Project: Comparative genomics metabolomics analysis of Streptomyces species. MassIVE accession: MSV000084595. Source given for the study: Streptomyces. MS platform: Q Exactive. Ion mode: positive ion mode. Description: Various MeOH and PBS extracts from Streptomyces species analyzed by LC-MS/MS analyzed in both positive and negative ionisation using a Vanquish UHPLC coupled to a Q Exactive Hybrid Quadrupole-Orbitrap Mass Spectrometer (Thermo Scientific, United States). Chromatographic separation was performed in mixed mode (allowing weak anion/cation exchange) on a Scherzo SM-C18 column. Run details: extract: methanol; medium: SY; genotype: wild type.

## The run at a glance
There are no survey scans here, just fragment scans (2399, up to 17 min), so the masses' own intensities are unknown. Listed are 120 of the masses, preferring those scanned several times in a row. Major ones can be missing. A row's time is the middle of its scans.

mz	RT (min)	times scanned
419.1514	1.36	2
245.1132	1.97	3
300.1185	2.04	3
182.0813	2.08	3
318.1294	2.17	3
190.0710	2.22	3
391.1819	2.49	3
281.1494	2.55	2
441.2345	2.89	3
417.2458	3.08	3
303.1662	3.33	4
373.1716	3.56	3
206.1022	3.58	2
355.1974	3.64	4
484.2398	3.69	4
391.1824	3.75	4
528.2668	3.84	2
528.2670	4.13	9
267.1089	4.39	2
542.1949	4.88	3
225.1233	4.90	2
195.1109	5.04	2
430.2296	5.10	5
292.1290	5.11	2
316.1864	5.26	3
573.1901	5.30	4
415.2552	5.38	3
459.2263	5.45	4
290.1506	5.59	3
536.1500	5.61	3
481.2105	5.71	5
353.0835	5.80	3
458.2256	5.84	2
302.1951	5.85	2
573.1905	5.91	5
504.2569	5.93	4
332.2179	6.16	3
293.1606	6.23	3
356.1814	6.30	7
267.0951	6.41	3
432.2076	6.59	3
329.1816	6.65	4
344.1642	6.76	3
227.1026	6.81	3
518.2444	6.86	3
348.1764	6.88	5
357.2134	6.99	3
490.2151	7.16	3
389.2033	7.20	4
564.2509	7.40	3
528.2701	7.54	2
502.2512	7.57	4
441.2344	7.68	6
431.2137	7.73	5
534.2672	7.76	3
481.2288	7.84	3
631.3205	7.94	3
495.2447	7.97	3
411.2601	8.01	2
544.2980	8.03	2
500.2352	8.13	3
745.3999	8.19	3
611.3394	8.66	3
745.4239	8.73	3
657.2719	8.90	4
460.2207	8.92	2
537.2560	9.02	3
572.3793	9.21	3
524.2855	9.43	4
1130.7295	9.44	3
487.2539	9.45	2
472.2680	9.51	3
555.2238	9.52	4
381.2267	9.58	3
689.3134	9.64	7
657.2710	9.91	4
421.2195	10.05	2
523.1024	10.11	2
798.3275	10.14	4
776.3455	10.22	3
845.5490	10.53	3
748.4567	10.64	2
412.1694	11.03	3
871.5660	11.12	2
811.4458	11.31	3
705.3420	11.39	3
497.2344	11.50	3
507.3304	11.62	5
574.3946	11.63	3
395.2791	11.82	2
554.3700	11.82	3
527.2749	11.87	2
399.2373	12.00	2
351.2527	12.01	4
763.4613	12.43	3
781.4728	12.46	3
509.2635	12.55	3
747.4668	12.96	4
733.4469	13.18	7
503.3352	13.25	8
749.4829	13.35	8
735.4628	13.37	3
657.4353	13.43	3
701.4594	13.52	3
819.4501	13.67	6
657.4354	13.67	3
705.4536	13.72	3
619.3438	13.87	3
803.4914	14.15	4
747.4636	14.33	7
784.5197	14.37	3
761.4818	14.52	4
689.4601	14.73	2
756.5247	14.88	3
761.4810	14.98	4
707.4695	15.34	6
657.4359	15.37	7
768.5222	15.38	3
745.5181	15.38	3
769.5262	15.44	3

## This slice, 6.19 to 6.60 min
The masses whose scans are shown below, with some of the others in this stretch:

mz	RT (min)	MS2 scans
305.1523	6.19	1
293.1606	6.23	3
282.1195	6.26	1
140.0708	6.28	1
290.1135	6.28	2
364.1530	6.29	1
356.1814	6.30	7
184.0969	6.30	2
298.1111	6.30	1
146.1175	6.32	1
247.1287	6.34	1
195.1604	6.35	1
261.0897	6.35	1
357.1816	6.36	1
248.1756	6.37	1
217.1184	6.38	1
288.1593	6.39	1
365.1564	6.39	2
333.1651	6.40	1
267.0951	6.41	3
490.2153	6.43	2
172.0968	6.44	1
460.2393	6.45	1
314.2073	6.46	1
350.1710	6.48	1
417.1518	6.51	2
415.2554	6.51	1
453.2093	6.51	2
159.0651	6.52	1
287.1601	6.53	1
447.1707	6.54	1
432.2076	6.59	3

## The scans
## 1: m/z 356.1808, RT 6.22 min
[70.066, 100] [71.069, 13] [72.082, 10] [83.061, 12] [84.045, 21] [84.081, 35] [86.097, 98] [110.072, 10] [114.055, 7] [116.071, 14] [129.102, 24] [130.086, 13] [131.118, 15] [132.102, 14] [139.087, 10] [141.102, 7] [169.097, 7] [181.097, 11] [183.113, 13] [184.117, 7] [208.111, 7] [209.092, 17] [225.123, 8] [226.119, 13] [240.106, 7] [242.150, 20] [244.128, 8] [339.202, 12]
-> Tentative composition C16H26N3O6+. Confidence 0.77.
Annotated peaks:
  242.150 = C11H20N3O3+
  226.119 = C10H16N3O3+
  225.123 = C11H17N2O3+
  209.092 = C10H13N2O3+
  183.113 = C9H15N2O2+
  181.097 = C9H13N2O2+
  169.097 = C8H13N2O2+
  141.102 = C7H13N2O+
  139.087 = C7H11N2O+
  132.102 = C6H14NO2+
  131.118 = C6H15N2O+
  130.086 = C6H12NO2+
  129.102 = C6H13N2O+
  116.071 = C5H10NO2+
  114.055 = C5H8NO2+
  110.072 = C5H8N3+
  86.097 = C5H12N+
  84.081 = C5H10N+
  84.045 = C4H6NO+
  83.061 = C4H7N2+
  72.082 = C4H10N+
  70.066 = C4H8N+

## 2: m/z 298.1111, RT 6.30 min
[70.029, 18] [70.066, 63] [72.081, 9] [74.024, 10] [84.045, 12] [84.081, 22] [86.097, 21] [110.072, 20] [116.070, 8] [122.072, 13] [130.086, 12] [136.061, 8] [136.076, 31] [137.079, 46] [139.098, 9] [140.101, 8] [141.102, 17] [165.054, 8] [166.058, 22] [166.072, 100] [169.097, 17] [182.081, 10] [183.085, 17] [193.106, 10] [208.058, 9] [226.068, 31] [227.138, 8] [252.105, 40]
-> Losses from the precursor: CH2O2 to 252.105. Small ions: 136.076 C8H10NO+, 130.086 C6H12NO2+, 116.070 C5H10NO2+, 110.072 C5H8N3+, 86.097 C5H12N+, 84.081 C5H10N+, 74.024 C2H4NO2+, 72.081 C4H10N+.

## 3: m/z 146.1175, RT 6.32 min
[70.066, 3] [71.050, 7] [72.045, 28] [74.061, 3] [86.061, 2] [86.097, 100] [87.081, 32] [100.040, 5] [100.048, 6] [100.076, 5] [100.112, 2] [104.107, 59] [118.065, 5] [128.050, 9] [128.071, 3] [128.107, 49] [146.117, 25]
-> The ion is C7H16NO2+. Confidence 1.00.
Annotated peaks:
  146.117 = precursor
  128.107 = C7H14NO+
  104.107 = C5H14NO+
  100.076 = C5H10NO+
  87.081 = C5H11O+
  86.097 = C5H12N+
  72.045 = C3H6NO+
  71.050 = C4H7O+

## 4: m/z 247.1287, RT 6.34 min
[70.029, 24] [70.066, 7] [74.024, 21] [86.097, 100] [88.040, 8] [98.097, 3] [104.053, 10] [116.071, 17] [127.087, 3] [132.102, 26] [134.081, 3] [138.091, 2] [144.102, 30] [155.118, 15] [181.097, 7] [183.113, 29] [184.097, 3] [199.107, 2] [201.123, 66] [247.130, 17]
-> Ion C10H19N2O5+, likely [M+H]+ of C10H18N2O5; structure open. Confidence 0.96.
Annotated peaks:
  247.130 = precursor
  201.123 = C9H17N2O3+
  183.113 = C9H15N2O2+
  181.097 = C9H13N2O2+
  155.118 = C8H15N2O+
  144.102 = C7H14NO2+
  132.102 = C6H14NO2+
  116.071 = C5H10NO2+
  88.040 = C3H6NO2+
  86.097 = C5H12N+
  74.024 = C2H4NO2+
  70.066 = C4H8N+
  70.029 = C3H4NO+
Possible structures for C10H18N2O5 [M+H]+ (probability):
  beta-Aspartylleucine, CC(C)CC(NC(=O)CC(N)C(=O)O)C(=O)O, p=12%
  Asp-Ile, CCC(C)C(NC(=O)C(N)CC(=O)O)C(=O)O, p=3%
  something else, p=85%

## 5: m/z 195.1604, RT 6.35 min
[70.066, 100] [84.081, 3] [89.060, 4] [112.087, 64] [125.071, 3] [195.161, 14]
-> Tentative composition C10H19N4+. Confidence 0.78.
Annotated peaks:
  195.161 = precursor
  112.087 = C5H10N3+
  70.066 = C4H8N+

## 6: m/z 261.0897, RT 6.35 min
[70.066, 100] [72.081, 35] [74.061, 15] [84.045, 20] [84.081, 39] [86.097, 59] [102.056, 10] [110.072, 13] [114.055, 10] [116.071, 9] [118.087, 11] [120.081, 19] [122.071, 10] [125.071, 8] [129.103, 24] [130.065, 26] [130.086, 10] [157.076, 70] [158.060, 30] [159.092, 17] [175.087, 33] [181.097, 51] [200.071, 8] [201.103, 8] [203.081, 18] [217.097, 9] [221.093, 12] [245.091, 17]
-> Small ions: 159.092 C10H11N2+, 157.076 C10H9N2+, 130.086 C6H12NO2+, 130.065 C9H8N+, 129.103 C6H13N2O+, 125.071 C6H9N2O+, 122.071 C6H8N3+, 120.081 C8H10N+, 118.087 C5H12NO2+, 116.071 C5H10NO2+, 114.055 C5H8NO2+, 102.056 C4H8NO2+, 86.097 C5H12N+, 84.081 C5H10N+, 84.045 C4H6NO+.

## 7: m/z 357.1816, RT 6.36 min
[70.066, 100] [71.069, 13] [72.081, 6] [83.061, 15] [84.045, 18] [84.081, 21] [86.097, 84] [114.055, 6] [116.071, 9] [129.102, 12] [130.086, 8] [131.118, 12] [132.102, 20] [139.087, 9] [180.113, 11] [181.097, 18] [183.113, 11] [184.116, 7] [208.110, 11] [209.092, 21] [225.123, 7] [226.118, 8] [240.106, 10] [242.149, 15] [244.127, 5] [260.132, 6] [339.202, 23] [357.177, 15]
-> Small ions: 139.087 C7H11N2O+, 132.102 C6H14NO2+, 131.118 C6H15N2O+, 130.086 C6H12NO2+, 129.102 C6H13N2O+, 116.071 C5H10NO2+, 114.055 C5H8NO2+, 86.097 C5H12N+, 84.081 C5H10N+, 84.045 C4H6NO+, 83.061 C4H7N2+.

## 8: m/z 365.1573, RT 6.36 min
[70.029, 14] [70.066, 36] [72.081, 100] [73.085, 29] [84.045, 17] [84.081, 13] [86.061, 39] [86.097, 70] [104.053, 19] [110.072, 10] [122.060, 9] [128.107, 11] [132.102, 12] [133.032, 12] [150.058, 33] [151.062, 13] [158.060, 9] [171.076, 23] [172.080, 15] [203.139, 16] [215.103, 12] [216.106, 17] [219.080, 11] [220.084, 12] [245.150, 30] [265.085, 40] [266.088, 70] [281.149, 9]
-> Tentatively Val-Asp-Met, CSCCC(NC(=O)C(CC(=O)O)NC(=O)C(N)C(C)C)C(=O)O or a related isomer (C14H25N3O6S, [M+H]+). The selected precursor is its M+1 isotope peak. Confidence 0.51.

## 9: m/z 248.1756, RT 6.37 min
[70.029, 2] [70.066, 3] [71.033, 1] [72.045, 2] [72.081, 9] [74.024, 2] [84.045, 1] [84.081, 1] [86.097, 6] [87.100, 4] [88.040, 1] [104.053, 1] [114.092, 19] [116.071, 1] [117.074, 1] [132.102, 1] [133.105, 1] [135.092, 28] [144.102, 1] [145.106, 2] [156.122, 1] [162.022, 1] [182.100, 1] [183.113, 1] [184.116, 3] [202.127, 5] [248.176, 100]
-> Tentative composition C14H22N3O+. Confidence 0.58.
Annotated peaks:
  248.176 = precursor
  135.092 = C8H11N2+
  114.092 = C6H12NO+
  86.097 = C5H12N+
  72.081 = C4H10N+
  72.045 = C3H6NO+
  70.066 = C4H8N+
  70.029 = C3H4NO+

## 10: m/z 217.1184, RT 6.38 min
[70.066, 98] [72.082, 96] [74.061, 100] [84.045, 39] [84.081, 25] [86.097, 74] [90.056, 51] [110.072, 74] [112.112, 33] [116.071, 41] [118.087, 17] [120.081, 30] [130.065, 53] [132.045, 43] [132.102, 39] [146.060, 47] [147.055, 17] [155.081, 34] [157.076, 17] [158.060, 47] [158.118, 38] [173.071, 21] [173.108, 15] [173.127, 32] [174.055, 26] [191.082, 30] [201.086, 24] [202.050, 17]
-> Ion C9H17N2O4+, likely [M+H]+ of C9H16N2O4; structure open. Confidence 0.92.
Annotated peaks:
  158.118 = C8H16NO2+
  155.081 = C7H11N2O2+
  147.055 = C8H7N2O+
  146.060 = C9H8NO+
  132.102 = C6H14NO2+
  132.045 = C8H6NO+
  120.081 = C8H10N+
  118.087 = C5H12NO2+
  116.071 = C5H10NO2+
  112.112 = C7H14N+
  90.056 = C3H8NO2+
  86.097 = C5H12N+
  84.081 = C5H10N+
  84.045 = C4H6NO+
  74.061 = C3H8NO+
  72.082 = C4H10N+
  70.066 = C4H8N+

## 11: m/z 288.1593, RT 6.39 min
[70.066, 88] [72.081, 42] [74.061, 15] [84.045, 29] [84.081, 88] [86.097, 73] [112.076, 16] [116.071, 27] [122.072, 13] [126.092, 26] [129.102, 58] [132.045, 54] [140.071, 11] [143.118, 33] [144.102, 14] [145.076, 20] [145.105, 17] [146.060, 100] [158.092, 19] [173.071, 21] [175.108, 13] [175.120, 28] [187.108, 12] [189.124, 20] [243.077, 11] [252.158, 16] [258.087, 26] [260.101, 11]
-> Ion C17H22NO3+, likely [M+H]+ of C17H21NO3; structure open. Confidence 0.81.
Annotated peaks:
  146.060 = C9H8NO+
  144.102 = C7H14NO2+
  140.071 = C7H10NO2+
  132.045 = C8H6NO+
  126.092 = C7H12NO+
  116.071 = C5H10NO2+
  112.076 = C6H10NO+
  86.097 = C5H12N+
  84.081 = C5H10N+
  84.045 = C4H6NO+
  74.061 = C3H8NO+
  72.081 = C4H10N+
  70.066 = C4H8N+

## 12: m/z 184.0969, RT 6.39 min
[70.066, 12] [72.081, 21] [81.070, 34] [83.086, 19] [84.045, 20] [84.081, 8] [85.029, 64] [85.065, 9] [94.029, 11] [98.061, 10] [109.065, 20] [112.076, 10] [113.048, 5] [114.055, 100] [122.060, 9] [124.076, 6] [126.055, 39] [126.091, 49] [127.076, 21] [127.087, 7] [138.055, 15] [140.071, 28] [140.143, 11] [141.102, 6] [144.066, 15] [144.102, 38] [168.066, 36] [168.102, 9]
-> Tentative composition C9H14NO3+. Confidence 0.77.
Annotated peaks:
  168.066 = C8H10NO3+
  144.066 = C6H10NO3+
  140.071 = C7H10NO2+
  138.055 = C7H8NO2+
  127.076 = C7H11O2+
  126.091 = C7H12NO+
  126.055 = C6H8NO2+
  124.076 = C7H10NO+
  122.060 = C7H8NO+
  114.055 = C5H8NO2+
  112.076 = C6H10NO+
  109.065 = C7H9O+
  98.061 = C5H8NO+
  94.029 = C5H4NO+
  85.065 = C5H9O+
  85.029 = C4H5O2+
  84.081 = C5H10N+
  84.045 = C4H6NO+
  83.086 = C6H11+
  81.070 = C6H9+
  72.081 = C4H10N+
  70.066 = C4H8N+

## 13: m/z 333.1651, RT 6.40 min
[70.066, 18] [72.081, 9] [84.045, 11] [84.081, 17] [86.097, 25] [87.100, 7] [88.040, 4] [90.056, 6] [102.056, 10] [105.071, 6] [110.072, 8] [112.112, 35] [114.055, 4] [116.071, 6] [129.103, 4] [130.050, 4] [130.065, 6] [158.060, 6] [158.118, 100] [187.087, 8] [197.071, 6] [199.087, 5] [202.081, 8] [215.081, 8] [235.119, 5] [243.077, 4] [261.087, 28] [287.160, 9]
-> Ion C14H25N2O7+, likely [M+H]+ of C14H24N2O7; structure open. Confidence 0.98. Likely class: Carboxylic acids and derivatives.
Annotated peaks:
  215.081 = C12H11N2O2+
  199.087 = C12H11N2O+
  187.087 = C11H11N2O+
  158.118 = C8H16NO2+
  158.060 = C10H8NO+
  130.065 = C9H8N+
  130.050 = C5H8NO3+
  129.103 = C6H13N2O+
  116.071 = C5H10NO2+
  114.055 = C5H8NO2+
  112.112 = C7H14N+
  105.071 = C8H9+
  102.056 = C4H8NO2+
  90.056 = C3H8NO2+
  86.097 = C5H12N+
  84.081 = C5H10N+
  84.045 = C4H6NO+
  72.081 = C4H10N+
  70.066 = C4H8N+

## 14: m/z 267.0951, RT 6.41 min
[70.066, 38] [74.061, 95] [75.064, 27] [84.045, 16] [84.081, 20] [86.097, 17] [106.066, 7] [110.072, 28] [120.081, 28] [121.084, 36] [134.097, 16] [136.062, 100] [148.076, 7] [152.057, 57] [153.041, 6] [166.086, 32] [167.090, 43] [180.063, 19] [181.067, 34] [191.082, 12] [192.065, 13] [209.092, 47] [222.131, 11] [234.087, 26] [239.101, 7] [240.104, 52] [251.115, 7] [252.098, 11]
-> Tentative composition C10H16N2NaO5+. Another ion of the same compound would help confirm this. Confidence 0.76.
Annotated peaks:
  239.101 = C9H16N2NaO4+
  209.092 = C10H13N2O3+
  192.065 = C10H10NO3+
  191.082 = C10H11N2O2+
  180.063 = C7H11NNaO3+
  166.086 = C9H12NO2+
  148.076 = C9H10NO+
  134.097 = C9H12N+
  120.081 = C8H10N+
  106.066 = C7H8N+
  86.097 = C5H12N+
  84.081 = C5H10N+
  84.045 = C4H6NO+
  74.061 = C3H8NO+
  70.066 = C4H8N+

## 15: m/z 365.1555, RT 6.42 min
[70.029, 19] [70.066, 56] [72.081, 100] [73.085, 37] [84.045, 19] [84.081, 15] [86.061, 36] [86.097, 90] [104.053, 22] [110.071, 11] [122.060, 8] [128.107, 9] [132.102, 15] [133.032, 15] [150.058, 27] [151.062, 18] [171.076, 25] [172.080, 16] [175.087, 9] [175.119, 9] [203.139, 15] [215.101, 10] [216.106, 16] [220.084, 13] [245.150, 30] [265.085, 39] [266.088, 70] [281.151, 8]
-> Tentatively Val-Asp-Met, CSCCC(NC(=O)C(CC(=O)O)NC(=O)C(N)C(C)C)C(=O)O or a related isomer (C14H25N3O6S, [M+H]+). The selected precursor is its M+1 isotope peak. Confidence 0.51.

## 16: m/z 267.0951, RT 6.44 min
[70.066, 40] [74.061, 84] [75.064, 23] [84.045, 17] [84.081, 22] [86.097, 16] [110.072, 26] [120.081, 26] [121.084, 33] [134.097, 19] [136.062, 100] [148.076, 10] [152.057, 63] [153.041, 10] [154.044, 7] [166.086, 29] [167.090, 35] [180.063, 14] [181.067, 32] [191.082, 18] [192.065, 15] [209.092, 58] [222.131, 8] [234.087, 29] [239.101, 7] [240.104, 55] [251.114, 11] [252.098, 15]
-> Ion C10H16N2NaO5+, likely [M+Na]+ of C10H16N2O5; structure open. Another ion of the same compound would help confirm this. Confidence 0.78.
Annotated peaks:
  239.101 = C9H16N2NaO4+
  209.092 = C10H13N2O3+
  192.065 = C10H10NO3+
  191.082 = C10H11N2O2+
  180.063 = C7H11NNaO3+
  166.086 = C9H12NO2+
  148.076 = C9H10NO+
  134.097 = C9H12N+
  120.081 = C8H10N+
  86.097 = C5H12N+
  84.081 = C5H10N+
  84.045 = C4H6NO+
  74.061 = C3H8NO+
  70.066 = C4H8N+

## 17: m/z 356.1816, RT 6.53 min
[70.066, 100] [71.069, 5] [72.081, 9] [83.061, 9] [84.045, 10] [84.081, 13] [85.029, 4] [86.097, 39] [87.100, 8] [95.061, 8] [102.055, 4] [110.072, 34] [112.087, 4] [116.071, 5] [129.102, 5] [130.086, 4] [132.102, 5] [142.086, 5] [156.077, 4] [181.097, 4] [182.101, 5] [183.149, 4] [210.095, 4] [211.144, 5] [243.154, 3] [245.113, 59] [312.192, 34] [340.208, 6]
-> Ion C16H26N3O6+, likely [M+H]+ of C16H25N3O6; structure open. Confidence 0.85.
Annotated peaks:
  312.192 = C15H26N3O4+
  245.113 = C10H17N2O5+
  211.144 = C11H19N2O2+
  183.149 = C10H19N2O+
  142.086 = C7H12NO2+
  132.102 = C6H14NO2+
  129.102 = C6H13N2O+
  116.071 = C5H10NO2+
  110.072 = C5H8N3+
  95.061 = C5H7N2+
  86.097 = C5H12N+
  84.081 = C5H10N+
  84.045 = C4H6NO+
  83.061 = C4H7N2+
  72.081 = C4H10N+
  70.066 = C4H8N+

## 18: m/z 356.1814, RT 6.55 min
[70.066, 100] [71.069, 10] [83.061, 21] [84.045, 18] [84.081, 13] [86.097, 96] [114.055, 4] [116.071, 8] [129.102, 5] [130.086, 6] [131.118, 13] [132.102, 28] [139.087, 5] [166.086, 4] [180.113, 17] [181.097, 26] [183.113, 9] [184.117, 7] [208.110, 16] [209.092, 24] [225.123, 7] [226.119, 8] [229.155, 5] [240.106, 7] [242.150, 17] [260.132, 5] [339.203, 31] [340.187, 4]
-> Tentative composition C16H26N3O6+. Confidence 0.77.
Annotated peaks:
  242.150 = C11H20N3O3+
  229.155 = C11H21N2O3+
  226.119 = C10H16N3O3+
  225.123 = C11H17N2O3+
  209.092 = C10H13N2O3+
  208.110 = C12H16O3+•
  183.113 = C9H15N2O2+
  181.097 = C9H13N2O2+
  180.113 = C9H14N3O+
  139.087 = C7H11N2O+
  132.102 = C6H14NO2+
  131.118 = C6H15N2O+
  130.086 = C6H12NO2+
  129.102 = C6H13N2O+
  116.071 = C5H10NO2+
  86.097 = C5H12N+
  84.081 = C5H10N+
  84.045 = C4H6NO+
  83.061 = C4H7N2+
  70.066 = C4H8N+

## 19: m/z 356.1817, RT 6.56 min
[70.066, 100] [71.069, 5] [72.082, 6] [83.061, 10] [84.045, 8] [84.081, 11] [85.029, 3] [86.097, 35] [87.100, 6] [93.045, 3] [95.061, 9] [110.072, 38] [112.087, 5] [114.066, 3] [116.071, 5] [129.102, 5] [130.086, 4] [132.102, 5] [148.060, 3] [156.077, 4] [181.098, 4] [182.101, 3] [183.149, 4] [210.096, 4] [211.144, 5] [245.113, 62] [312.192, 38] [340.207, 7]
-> Ion C16H26N3O6+, likely [M+H]+ of C16H25N3O6; structure open. Confidence 0.85.
Annotated peaks:
  312.192 = C15H26N3O4+
  245.113 = C10H17N2O5+
  211.144 = C11H19N2O2+
  183.149 = C10H19N2O+
  156.077 = C6H10N3O2+
  132.102 = C6H14NO2+
  130.086 = C6H12NO2+
  129.102 = C6H13N2O+
  116.071 = C5H10NO2+
  112.087 = C5H10N3+
  110.072 = C5H8N3+
  95.061 = C5H7N2+
  86.097 = C5H12N+
  84.081 = C5H10N+
  84.045 = C4H6NO+
  83.061 = C4H7N2+
  72.082 = C4H10N+
  70.066 = C4H8N+

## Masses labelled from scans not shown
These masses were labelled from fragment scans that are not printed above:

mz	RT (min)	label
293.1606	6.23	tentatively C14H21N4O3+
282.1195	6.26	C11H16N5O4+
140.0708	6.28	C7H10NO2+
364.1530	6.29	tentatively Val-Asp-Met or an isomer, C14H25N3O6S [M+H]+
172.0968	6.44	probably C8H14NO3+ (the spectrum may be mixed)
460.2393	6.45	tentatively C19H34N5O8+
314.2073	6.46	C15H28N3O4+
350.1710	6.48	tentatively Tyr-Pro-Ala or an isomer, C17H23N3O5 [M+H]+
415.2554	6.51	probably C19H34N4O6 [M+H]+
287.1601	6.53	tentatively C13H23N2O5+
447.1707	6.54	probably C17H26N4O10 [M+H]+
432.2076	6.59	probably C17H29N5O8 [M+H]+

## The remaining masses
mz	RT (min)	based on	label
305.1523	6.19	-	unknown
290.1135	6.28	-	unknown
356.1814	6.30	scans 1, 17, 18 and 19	probably C16H25N3O6 [M+H]+
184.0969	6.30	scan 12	tentatively C9H14NO3+
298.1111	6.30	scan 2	unknown
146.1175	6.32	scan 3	C7H16NO2+
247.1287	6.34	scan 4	probably C10H18N2O5 [M+H]+
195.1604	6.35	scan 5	tentatively C10H19N4+
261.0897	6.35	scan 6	unknown
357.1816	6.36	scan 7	unknown
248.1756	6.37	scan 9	tentatively C14H22N3O+
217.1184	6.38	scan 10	probably C9H16N2O4 [M+H]+
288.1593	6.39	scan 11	probably C17H21NO3 [M+H]+
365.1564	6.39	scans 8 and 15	perhaps an isotope peak of C14H26N3O6S+
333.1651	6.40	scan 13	probably C14H24N2O7 [M+H]+
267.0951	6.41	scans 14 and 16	probably C10H16N2O5 [M+Na]+
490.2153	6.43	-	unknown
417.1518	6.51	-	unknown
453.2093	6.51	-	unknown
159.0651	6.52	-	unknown